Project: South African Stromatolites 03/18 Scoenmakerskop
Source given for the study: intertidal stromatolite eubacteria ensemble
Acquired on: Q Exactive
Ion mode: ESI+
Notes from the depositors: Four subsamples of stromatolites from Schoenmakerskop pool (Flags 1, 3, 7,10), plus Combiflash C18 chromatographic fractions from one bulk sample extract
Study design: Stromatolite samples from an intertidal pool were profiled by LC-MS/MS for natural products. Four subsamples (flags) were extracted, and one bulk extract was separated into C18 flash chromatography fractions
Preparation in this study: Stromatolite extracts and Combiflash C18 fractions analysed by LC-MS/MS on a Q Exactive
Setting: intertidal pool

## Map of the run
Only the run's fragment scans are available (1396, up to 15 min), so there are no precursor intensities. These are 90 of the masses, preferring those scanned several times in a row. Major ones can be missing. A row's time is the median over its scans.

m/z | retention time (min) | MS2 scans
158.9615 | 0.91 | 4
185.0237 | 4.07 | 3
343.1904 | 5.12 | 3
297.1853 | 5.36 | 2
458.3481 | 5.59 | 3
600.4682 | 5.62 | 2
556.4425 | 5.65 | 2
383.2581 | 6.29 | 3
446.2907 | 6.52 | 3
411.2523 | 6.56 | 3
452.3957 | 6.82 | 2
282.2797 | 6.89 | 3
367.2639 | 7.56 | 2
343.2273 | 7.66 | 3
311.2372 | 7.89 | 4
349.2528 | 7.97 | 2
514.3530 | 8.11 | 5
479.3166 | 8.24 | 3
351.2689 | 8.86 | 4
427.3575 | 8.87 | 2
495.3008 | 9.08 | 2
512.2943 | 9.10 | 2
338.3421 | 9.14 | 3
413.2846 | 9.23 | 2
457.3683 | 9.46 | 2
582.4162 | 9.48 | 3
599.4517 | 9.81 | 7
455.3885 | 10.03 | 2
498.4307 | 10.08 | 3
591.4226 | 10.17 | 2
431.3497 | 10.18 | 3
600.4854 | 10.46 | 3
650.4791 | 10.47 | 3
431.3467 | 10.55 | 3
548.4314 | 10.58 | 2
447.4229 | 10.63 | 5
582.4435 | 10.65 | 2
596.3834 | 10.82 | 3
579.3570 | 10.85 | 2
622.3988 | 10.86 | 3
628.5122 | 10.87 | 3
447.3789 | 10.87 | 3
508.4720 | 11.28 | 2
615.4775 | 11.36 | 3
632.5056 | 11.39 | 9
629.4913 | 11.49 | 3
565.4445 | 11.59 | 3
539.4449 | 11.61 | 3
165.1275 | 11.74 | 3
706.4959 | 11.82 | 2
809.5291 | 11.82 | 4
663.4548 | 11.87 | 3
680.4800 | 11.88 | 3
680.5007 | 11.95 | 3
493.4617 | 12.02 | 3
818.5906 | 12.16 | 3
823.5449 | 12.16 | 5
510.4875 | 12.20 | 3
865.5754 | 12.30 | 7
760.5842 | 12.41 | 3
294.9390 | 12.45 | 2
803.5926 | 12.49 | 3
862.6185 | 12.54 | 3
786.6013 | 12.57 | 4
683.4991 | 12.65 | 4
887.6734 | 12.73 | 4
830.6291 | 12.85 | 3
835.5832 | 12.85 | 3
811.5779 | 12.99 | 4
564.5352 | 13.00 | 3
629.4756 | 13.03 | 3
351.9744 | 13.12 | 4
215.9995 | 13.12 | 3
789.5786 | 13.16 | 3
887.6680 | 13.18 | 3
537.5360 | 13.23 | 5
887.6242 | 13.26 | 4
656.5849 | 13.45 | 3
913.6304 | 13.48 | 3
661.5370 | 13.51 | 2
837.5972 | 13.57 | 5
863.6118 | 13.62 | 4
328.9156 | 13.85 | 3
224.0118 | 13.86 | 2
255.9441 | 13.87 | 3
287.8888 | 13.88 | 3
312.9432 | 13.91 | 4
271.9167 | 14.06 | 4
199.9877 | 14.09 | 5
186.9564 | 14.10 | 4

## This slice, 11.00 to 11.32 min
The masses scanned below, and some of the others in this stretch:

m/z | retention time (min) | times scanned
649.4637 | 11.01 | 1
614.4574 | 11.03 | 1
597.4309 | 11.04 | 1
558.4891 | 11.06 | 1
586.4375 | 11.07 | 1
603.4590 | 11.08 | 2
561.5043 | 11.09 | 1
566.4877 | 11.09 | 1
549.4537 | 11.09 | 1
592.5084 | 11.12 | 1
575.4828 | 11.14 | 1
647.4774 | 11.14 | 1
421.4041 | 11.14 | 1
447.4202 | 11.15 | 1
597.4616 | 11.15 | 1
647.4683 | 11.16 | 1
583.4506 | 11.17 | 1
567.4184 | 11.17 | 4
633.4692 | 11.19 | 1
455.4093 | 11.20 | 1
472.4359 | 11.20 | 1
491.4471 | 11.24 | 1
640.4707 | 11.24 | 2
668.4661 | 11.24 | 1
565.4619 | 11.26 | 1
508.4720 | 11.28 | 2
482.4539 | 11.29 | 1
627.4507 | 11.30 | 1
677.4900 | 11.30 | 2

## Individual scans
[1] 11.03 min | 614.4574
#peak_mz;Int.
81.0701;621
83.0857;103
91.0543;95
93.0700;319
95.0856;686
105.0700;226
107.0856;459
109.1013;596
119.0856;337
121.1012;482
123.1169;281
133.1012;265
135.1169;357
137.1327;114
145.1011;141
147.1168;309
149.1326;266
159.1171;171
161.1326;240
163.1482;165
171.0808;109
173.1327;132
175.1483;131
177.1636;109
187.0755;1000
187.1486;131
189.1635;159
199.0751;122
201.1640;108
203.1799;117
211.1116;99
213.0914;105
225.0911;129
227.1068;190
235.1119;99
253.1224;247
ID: Ranked ion formulas (unconfirmed): C41H60NO3+ 0.63. Assuming C41H60NO3+: fragments: 253.1224 C17H17O2+, 235.1119 C17H15O+, 227.1068 C15H15O2+, 225.0911 C15H13O2+, 213.0914 C14H13O2+, 211.1116 C15H15O+, 203.1799 C15H23+, 201.1640 C15H21+, 199.0751 C13H11O2+, 189.1635 C14H21+, 187.1486 C14H19+, 187.0755 C12H11O2+, 177.1636 C13H21+, 175.1483 C13H19+, 173.1327 C13H17+, 171.0808 C12H11O+, 163.1482 C12H19+, 161.1326 C12H17+, 159.1171 C12H15+, 149.1326 C11H17+, 147.1168 C11H15+, 145.1011 C11H13+, 137.1327 C10H17+, 135.1169 C10H15+, 133.1012 C10H13+, 123.1169 C9H15+, 119.0856 C9H11+, 109.1013 C8H13+, 107.0856 C8H11+, 105.0700 C8H9+, 95.0856 C7H11+, 93.0700 C7H9+, 91.0543 C7H7+, 83.0857 C6H11+, 81.0701 C6H9+.

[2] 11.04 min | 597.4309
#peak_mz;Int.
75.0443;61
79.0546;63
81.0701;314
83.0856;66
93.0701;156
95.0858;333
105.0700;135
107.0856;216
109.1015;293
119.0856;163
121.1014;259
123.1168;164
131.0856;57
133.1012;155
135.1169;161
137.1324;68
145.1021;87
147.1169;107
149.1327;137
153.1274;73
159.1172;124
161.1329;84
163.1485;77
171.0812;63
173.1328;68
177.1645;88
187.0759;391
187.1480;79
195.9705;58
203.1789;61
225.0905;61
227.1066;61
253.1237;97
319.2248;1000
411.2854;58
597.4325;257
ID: Low-mass fragments fit 173.1328 C13H17+, 163.1485 C12H19+, 161.1329 C12H17+, 159.1172 C12H15+, 153.1274 C10H17O+, 149.1327 C11H17+, 147.1169 C11H15+, 145.1021 C11H13+, 137.1324 C10H17+, 135.1169 C10H15+, 133.1012 C10H13+, 131.0856 C10H11+, 123.1168 C9H15+, 119.0856 C9H11+, 109.1015 C8H13+, 107.0856 C8H11+, 105.0700 C8H9+, 95.0858 C7H11+, 93.0701 C7H9+, 83.0856 C6H11+, 81.0701 C6H9+, 79.0546 C6H7+, 75.0443 C3H7O2+.

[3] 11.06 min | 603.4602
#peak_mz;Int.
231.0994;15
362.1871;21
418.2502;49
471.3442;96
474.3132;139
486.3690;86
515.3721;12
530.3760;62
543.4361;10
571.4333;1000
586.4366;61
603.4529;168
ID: Precursor loses CH4O to 571.4333. Ranked ion formulas (unconfirmed): C35H64NaO6+ 0.11.

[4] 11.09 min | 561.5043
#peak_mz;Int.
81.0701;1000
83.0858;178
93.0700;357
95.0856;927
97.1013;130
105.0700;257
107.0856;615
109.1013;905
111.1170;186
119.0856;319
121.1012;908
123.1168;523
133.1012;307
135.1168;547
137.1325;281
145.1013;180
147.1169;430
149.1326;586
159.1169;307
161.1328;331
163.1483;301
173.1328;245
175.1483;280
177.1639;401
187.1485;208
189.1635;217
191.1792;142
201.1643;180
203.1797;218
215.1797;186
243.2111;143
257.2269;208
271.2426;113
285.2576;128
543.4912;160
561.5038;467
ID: Best ion formula, uncertain: C40H65O+.
Peak formulas, by exact mass: 81.0701: C6H9+; 83.0858: C6H11+; 93.0700: C7H9+; 95.0856: C7H11+; 97.1013: C7H13+; 105.0700: C8H9+; 107.0856: C8H11+; 109.1013: C8H13+; 111.1170: C8H15+; 119.0856: C9H11+; 123.1168: C9H15+; 133.1012: C10H13+; 135.1168: C10H15+; 137.1325: C10H17+; 145.1013: C11H13+; 147.1169: C11H15+; 149.1326: C11H17+; 159.1169: C12H15+; 161.1328: C12H17+; 163.1483: C12H19+; 173.1328: C13H17+; 175.1483: C13H19+; 177.1639: C13H21+; 187.1485: C14H19+; 189.1635: C14H21+; 191.1792: C14H23+; 201.1643: C15H21+; 203.1797: C15H23+; 215.1797: C16H23+; 243.2111: C18H27+; 257.2269: C19H29+; 271.2426: C20H31+; 285.2576: C21H33+; 543.4912: C40H63+ loss of H2O; 561.5038: C40H65O+ (precursor)
Structure candidates, most likely first: CC(C)=CCCC(C)=CCCC(C)=CCCC(C)=CC=CC=C(C)CCC=C(C)CCC1=C(C)CCC(O)C1(C)C as [M+H]+, p=0.07; CC(=CCO)CCC=C(C)CCC=C(C)CCC=C(C)CCC=C(C)CCC=C(C)CCC=C(C)CCC1OC1(C)C as [M+H-H2O]+, p=0.04; other, p=0.89

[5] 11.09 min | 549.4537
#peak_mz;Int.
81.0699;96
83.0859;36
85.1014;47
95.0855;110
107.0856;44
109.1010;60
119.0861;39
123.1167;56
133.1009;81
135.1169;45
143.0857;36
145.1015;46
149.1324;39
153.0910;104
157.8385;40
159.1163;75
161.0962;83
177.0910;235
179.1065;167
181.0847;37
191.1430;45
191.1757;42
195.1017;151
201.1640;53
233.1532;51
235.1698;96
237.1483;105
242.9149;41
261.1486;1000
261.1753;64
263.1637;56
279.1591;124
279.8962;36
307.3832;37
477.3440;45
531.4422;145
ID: Level 4: C34H60O5 | [M+H]+.
Peak formulas, by exact mass: 81.0699: C6H9+; 85.1014: C6H13+; 95.0855: C7H11+; 107.0856: C8H11+; 109.1010: C8H13+; 123.1167: C9H15+; 133.1009: C10H13+; 135.1169: C10H15+; 145.1015: C11H13+; 153.0910: C9H13O2+; 159.1163: C12H15+; 161.0962: C11H13O+; 177.0910: C11H13O2+; 179.1065: C11H15O2+; 191.1430: C13H19O+; 195.1017: C11H15O3+; 201.1640: C15H21+; 233.1532: C15H21O2+; 235.1698: C15H23O2+; 237.1483: C14H21O3+; 261.1486: C16H21O3+; 263.1637: C16H23O3+; 279.1591: C16H23O4+; 531.4422: C34H59O4+ loss of H2O

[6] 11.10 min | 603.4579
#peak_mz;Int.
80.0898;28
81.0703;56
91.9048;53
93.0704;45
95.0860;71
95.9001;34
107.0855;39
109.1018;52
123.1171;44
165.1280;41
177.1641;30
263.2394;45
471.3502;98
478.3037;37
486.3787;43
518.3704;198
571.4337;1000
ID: Low-mass fragments fit 109.1018 C8H13+, 95.0860 C7H11+, 81.0703 C6H9+. Ranked ion formulas (unconfirmed): C32H63N2O8+ 0.20.

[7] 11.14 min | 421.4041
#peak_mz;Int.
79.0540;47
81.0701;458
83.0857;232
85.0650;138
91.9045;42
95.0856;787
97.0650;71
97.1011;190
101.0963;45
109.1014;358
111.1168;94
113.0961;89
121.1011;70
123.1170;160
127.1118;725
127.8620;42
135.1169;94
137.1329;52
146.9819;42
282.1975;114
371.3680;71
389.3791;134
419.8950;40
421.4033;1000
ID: Best ion formula, uncertain: C28H53O2+.
Peak formulas, by exact mass: 79.0540: C6H7+; 81.0701: C6H9+; 83.0857: C6H11+; 85.0650: C5H9O+; 95.0856: C7H11+; 97.0650: C6H9O+; 97.1011: C7H13+; 101.0963: C6H13O+; 109.1014: C8H13+; 111.1168: C8H15+; 113.0961: C7H13O+; 123.1170: C9H15+; 127.1118: C8H15O+; 135.1169: C10H15+; 137.1329: C10H17+; 371.3680: C27H47+; 389.3791: C27H49O+ loss of CH4O; 421.4033: C28H53O2+ (precursor)

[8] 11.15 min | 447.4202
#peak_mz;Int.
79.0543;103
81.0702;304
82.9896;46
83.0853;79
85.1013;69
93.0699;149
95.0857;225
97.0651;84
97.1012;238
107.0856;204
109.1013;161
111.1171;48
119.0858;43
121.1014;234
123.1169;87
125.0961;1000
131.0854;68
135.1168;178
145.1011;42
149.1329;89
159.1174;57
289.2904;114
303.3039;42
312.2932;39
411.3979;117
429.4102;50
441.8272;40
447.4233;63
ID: Composition C30H55O2+; not identified further. Class: Fatty Acyls.
Peak formulas, by exact mass: 79.0543: C6H7+; 81.0702: C6H9+; 83.0853: C6H11+; 85.1013: C6H13+; 93.0699: C7H9+; 95.0857: C7H11+; 97.0651: C6H9O+; 97.1012: C7H13+; 107.0856: C8H11+; 109.1013: C8H13+; 111.1171: C8H15+; 119.0858: C9H11+; 123.1169: C9H15+; 125.0961: C8H13O+; 131.0854: C10H11+; 135.1168: C10H15+; 145.1011: C11H13+; 149.1329: C11H17+; 159.1174: C12H15+; 289.2904: C21H37+; 303.3039: C22H39+; 411.3979: C30H51+ loss of 2 H2O; 429.4102: C30H53O+ loss of H2O; 447.4233: C30H55O2+ (precursor)

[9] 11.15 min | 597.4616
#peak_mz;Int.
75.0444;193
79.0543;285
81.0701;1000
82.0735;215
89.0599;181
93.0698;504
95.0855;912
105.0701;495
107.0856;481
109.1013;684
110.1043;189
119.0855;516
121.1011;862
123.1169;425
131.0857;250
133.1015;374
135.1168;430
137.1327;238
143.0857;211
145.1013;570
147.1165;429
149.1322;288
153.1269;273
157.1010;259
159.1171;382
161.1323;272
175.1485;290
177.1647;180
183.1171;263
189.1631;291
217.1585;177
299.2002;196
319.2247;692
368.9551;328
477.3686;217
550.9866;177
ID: Low-mass fragments fit 161.1323 C12H17+, 159.1171 C12H15+, 157.1010 C12H13+, 149.1322 C11H17+, 147.1165 C11H15+, 145.1013 C11H13+, 143.0857 C11H11+, 137.1327 C10H17+, 135.1168 C10H15+, 133.1015 C10H13+, 131.0857 C10H11+, 123.1169 C9H15+, 119.0855 C9H11+, 109.1013 C8H13+, 107.0856 C8H11+, 105.0701 C8H9+, 95.0855 C7H11+, 93.0698 C7H9+, 89.0599 C4H9O2+, 81.0701 C6H9+, 79.0543 C6H7+, 75.0444 C3H7O2+. Often a marker: 89.0599 (polyethylene glycol unit); isomers are possible.

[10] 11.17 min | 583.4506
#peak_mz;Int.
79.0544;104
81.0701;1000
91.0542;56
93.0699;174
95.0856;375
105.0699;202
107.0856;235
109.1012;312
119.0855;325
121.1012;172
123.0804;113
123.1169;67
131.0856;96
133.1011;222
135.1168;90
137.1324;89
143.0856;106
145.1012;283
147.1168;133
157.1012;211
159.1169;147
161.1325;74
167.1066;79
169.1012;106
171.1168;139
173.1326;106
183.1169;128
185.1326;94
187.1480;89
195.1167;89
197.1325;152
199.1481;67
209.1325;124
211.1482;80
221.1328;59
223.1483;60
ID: Ranked ion formulas (unconfirmed): C41H59O2+ 0.83; C33H63N2O4S+ 0.08. Assuming C41H59O2+: fragments: 223.1483 C17H19+, 221.1328 C17H17+, 211.1482 C16H19+, 209.1325 C16H17+, 199.1481 C15H19+, 197.1325 C15H17+, 195.1167 C15H15+, 187.1480 C14H19+, 185.1326 C14H17+, 183.1169 C14H15+, 173.1326 C13H17+, 171.1168 C13H15+, 169.1012 C13H13+, 167.1066 C10H15O2+, 161.1325 C12H17+, 159.1169 C12H15+, 157.1012 C12H13+, 147.1168 C11H15+, 145.1012 C11H13+, 143.0856 C11H11+, 137.1324 C10H17+, 135.1168 C10H15+, 133.1011 C10H13+, 131.0856 C10H11+, 123.1169 C9H15+, 123.0804 C8H11O+, 119.0855 C9H11+, 109.1012 C8H13+, 107.0856 C8H11+, 105.0699 C8H9+, 95.0856 C7H11+, 93.0699 C7H9+, 91.0542 C7H7+, 81.0701 C6H9+, 79.0544 C6H7+.

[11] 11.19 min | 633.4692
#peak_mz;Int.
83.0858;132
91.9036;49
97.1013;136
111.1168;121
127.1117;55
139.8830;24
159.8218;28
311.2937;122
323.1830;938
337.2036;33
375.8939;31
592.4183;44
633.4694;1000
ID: Low-mass fragments fit 127.1117 C8H15O+, 111.1168 C8H15+, 97.1013 C7H13+, 83.0858 C6H11+. Ranked ion formulas (unconfirmed): C33H65N2O9+ 0.18.

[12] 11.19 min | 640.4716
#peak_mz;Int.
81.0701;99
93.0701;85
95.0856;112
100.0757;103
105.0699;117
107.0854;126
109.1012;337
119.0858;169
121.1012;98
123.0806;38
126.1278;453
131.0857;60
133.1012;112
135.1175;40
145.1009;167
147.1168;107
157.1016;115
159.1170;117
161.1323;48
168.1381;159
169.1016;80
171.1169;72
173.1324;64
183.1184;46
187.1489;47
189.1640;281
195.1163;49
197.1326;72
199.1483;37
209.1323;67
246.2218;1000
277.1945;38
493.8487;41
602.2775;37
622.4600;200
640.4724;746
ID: Precursor loses H2O to 622.4600. Ranked ion formulas (unconfirmed): C36H67NO6P+ 0.61; C43H62NO3+ 0.34. The first would be C36H66NO6P as [M+H]+. Assuming C36H67NO6P+: peaks explained: 622.4600 C36H65NO5P+, 246.2218 C17H28N+, 209.1323 C16H17+, 197.1326 C15H17+, 195.1163 C15H15+, 189.1640 C14H21+, 187.1489 C14H19+, 173.1324 C13H17+, 171.1169 C13H15+, 169.1016 C13H13+, 168.1381 C10H18NO+, 161.1323 C12H17+, 159.1170 C12H15+, 157.1016 C12H13+, 147.1168 C11H15+, 145.1009 C11H13+, 135.1175 C10H15+, 133.1012 C10H13+, 131.0857 C10H11+, 126.1278 C8H16N+, 119.0858 C9H11+, 109.1012 C8H13+, 107.0854 C8H11+, 105.0699 C8H9+, 100.0757 C5H10NO+, 95.0856 C7H11+, 93.0701 C7H9+, 81.0701 C6H9+.

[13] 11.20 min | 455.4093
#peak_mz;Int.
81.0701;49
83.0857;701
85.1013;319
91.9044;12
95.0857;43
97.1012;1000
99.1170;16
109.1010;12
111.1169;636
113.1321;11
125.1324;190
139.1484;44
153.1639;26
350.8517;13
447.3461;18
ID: Best ion formula, uncertain: C28H55O4+.
Peak formulas, by exact mass: 81.0701: C6H9+; 83.0857: C6H11+; 85.1013: C6H13+; 95.0857: C7H11+; 97.1012: C7H13+; 111.1169: C8H15+; 125.1324: C9H17+; 139.1484: C10H19+

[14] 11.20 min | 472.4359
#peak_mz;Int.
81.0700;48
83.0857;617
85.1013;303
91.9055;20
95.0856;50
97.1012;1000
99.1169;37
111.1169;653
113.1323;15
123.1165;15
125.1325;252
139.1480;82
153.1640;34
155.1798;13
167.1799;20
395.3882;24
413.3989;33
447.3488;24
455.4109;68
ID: Composition C28H58NO4+; not identified further.
Peak formulas, by exact mass: 81.0700: C6H9+; 83.0857: C6H11+; 85.1013: C6H13+; 95.0856: C7H11+; 97.1012: C7H13+; 111.1169: C8H15+; 125.1325: C9H17+; 139.1480: C10H19+; 455.4109: C28H55O4+ loss of NH3

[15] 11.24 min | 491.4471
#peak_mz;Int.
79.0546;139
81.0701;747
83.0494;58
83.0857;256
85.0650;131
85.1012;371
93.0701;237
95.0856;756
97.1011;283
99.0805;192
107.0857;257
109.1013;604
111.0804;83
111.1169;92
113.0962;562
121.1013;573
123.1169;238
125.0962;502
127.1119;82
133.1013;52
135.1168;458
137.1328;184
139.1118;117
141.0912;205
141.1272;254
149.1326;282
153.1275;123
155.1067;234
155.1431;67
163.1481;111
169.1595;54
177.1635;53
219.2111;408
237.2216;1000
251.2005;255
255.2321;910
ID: Best ion formula, uncertain: C32H59O3+.
Peak formulas, by exact mass: 79.0546: C6H7+; 81.0701: C6H9+; 83.0494: C5H7O+; 83.0857: C6H11+; 85.0650: C5H9O+; 85.1012: C6H13+; 93.0701: C7H9+; 95.0856: C7H11+; 97.1011: C7H13+; 99.0805: C6H11O+; 107.0857: C8H11+; 109.1013: C8H13+; 111.0804: C7H11O+; 111.1169: C8H15+; 113.0962: C7H13O+; 123.1169: C9H15+; 125.0962: C8H13O+; 127.1119: C8H15O+; 133.1013: C10H13+; 135.1168: C10H15+; 137.1328: C10H17+; 139.1118: C9H15O+; 141.0912: C8H13O2+; 141.1272: C9H17O+; 149.1326: C11H17+; 153.1275: C10H17O+; 155.1067: C9H15O2+; 155.1431: C10H19O+; 163.1481: C12H19+; 169.1595: C11H21O+; 177.1635: C13H21+; 219.2111: C16H27+; 237.2216: C16H29O+; 251.2005: C16H27O2+; 255.2321: C16H31O2+

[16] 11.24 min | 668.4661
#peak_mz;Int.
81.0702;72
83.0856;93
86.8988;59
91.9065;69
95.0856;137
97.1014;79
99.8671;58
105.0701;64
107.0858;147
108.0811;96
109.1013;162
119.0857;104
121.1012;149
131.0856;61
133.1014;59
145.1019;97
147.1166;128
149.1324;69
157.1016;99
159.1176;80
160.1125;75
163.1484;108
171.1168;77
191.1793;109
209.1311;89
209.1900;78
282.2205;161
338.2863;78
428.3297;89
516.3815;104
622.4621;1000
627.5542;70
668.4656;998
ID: Precursor loses CH2O2 to 622.4621. Ranked ion formulas (unconfirmed): C37H67NO7P+ 0.68; C36H66N3O6S+ 0.11. The first would be C37H66NO7P as [M+H]+. Assuming C37H67NO7P+: fragment formulas: 622.4621 C36H65NO5P+, 516.3815 C28H55NO5P+, 428.3297 C24H47NO3P+, 282.2205 C13H33NO3P+, 209.1900 C14H25O+, 209.1311 C9H22O3P+, 191.1793 C14H23+, 171.1168 C13H15+, 163.1484 C12H19+, 160.1125 C11H14N+, 159.1176 C12H15+, 157.1016 C12H13+, 149.1324 C11H17+, 147.1166 C11H15+, 145.1019 C11H13+, 133.1014 C10H13+, 131.0856 C10H11+, 119.0857 C9H11+, 109.1013 C8H13+, 108.0811 C7H10N+, 107.0858 C8H11+, 105.0701 C8H9+, 97.1014 C7H13+, 95.0856 C7H11+, 83.0856 C6H11+, 81.0702 C6H9+.

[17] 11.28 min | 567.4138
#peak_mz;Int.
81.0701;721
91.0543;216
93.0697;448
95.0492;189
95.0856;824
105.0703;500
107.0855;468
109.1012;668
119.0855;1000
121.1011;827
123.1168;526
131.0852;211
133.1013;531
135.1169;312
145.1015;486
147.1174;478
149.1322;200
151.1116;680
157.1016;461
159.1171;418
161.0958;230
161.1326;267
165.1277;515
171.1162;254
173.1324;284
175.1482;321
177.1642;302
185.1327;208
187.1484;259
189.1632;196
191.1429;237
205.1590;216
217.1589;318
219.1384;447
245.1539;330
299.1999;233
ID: Low-mass fragments fit 173.1324 C13H17+, 171.1162 C13H15+, 165.1277 C11H17O+, 161.1326 C12H17+, 159.1171 C12H15+, 157.1016 C12H13+, 149.1322 C11H17+, 147.1174 C11H15+, 145.1015 C11H13+, 135.1169 C10H15+, 133.1013 C10H13+, 131.0852 C10H11+, 123.1168 C9H15+, 119.0855 C9H11+, 109.1012 C8H13+, 107.0855 C8H11+, 105.0703 C8H9+, 95.0856 C7H11+, 95.0492 C6H7O+, 93.0697 C7H9+, 91.0543 C7H7+, 81.0701 C6H9+. Often a marker: 91.0543 (benzyl or tropylium); isomers are possible. Ranked ion formulas (unconfirmed): C28H60N2O7P+ 0.15. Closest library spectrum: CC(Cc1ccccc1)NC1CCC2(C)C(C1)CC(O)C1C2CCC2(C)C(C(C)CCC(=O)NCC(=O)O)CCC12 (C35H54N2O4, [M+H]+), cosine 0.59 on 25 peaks; too weak to name it.

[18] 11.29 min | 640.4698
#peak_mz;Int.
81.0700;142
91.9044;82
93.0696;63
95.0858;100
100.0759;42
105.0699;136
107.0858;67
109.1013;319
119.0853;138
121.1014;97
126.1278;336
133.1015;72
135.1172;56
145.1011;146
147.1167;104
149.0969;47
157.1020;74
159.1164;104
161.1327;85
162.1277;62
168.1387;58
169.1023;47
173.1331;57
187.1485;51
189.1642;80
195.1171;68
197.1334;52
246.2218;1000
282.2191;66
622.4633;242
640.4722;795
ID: Low-mass fragments fit 173.1331 C13H17+, 168.1387 C10H18NO+, 162.1277 C11H16N+, 161.1327 C12H17+, 159.1164 C12H15+, 157.1020 C12H13+, 147.1167 C11H15+, 145.1011 C11H13+, 135.1172 C10H15+, 133.1015 C10H13+, 126.1278 C8H16N+, 119.0853 C9H11+, 109.1013 C8H13+, 107.0858 C8H11+, 105.0699 C8H9+, 95.0858 C7H11+, 93.0696 C7H9+, 81.0700 C6H9+. Ranked ion formulas (unconfirmed): C38H62N3O5+ 0.16.

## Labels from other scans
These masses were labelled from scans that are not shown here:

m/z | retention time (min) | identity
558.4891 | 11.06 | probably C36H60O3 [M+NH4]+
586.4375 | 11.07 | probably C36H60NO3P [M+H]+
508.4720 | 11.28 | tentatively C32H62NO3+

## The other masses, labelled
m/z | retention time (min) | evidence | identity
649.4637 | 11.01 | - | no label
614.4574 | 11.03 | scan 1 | no label
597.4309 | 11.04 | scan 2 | no label
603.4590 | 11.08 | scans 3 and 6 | no label
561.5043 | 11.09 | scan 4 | tentatively C40H65O+
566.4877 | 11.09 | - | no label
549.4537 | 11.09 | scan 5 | probably C34H60O5 [M+H]+
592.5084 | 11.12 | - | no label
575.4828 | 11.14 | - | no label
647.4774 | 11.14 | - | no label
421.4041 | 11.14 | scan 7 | tentatively C28H53O2+
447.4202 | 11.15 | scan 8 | C30H55O2+
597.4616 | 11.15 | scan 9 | no label
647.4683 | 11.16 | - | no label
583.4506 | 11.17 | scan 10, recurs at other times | no label (perhaps background, or a peak's tail)
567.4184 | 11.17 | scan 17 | no label
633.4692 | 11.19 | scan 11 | no label
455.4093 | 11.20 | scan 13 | tentatively C28H55O4+
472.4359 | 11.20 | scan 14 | C28H58NO4+
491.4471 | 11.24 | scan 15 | tentatively C32H59O3+
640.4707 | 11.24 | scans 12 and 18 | no label
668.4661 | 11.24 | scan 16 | no label
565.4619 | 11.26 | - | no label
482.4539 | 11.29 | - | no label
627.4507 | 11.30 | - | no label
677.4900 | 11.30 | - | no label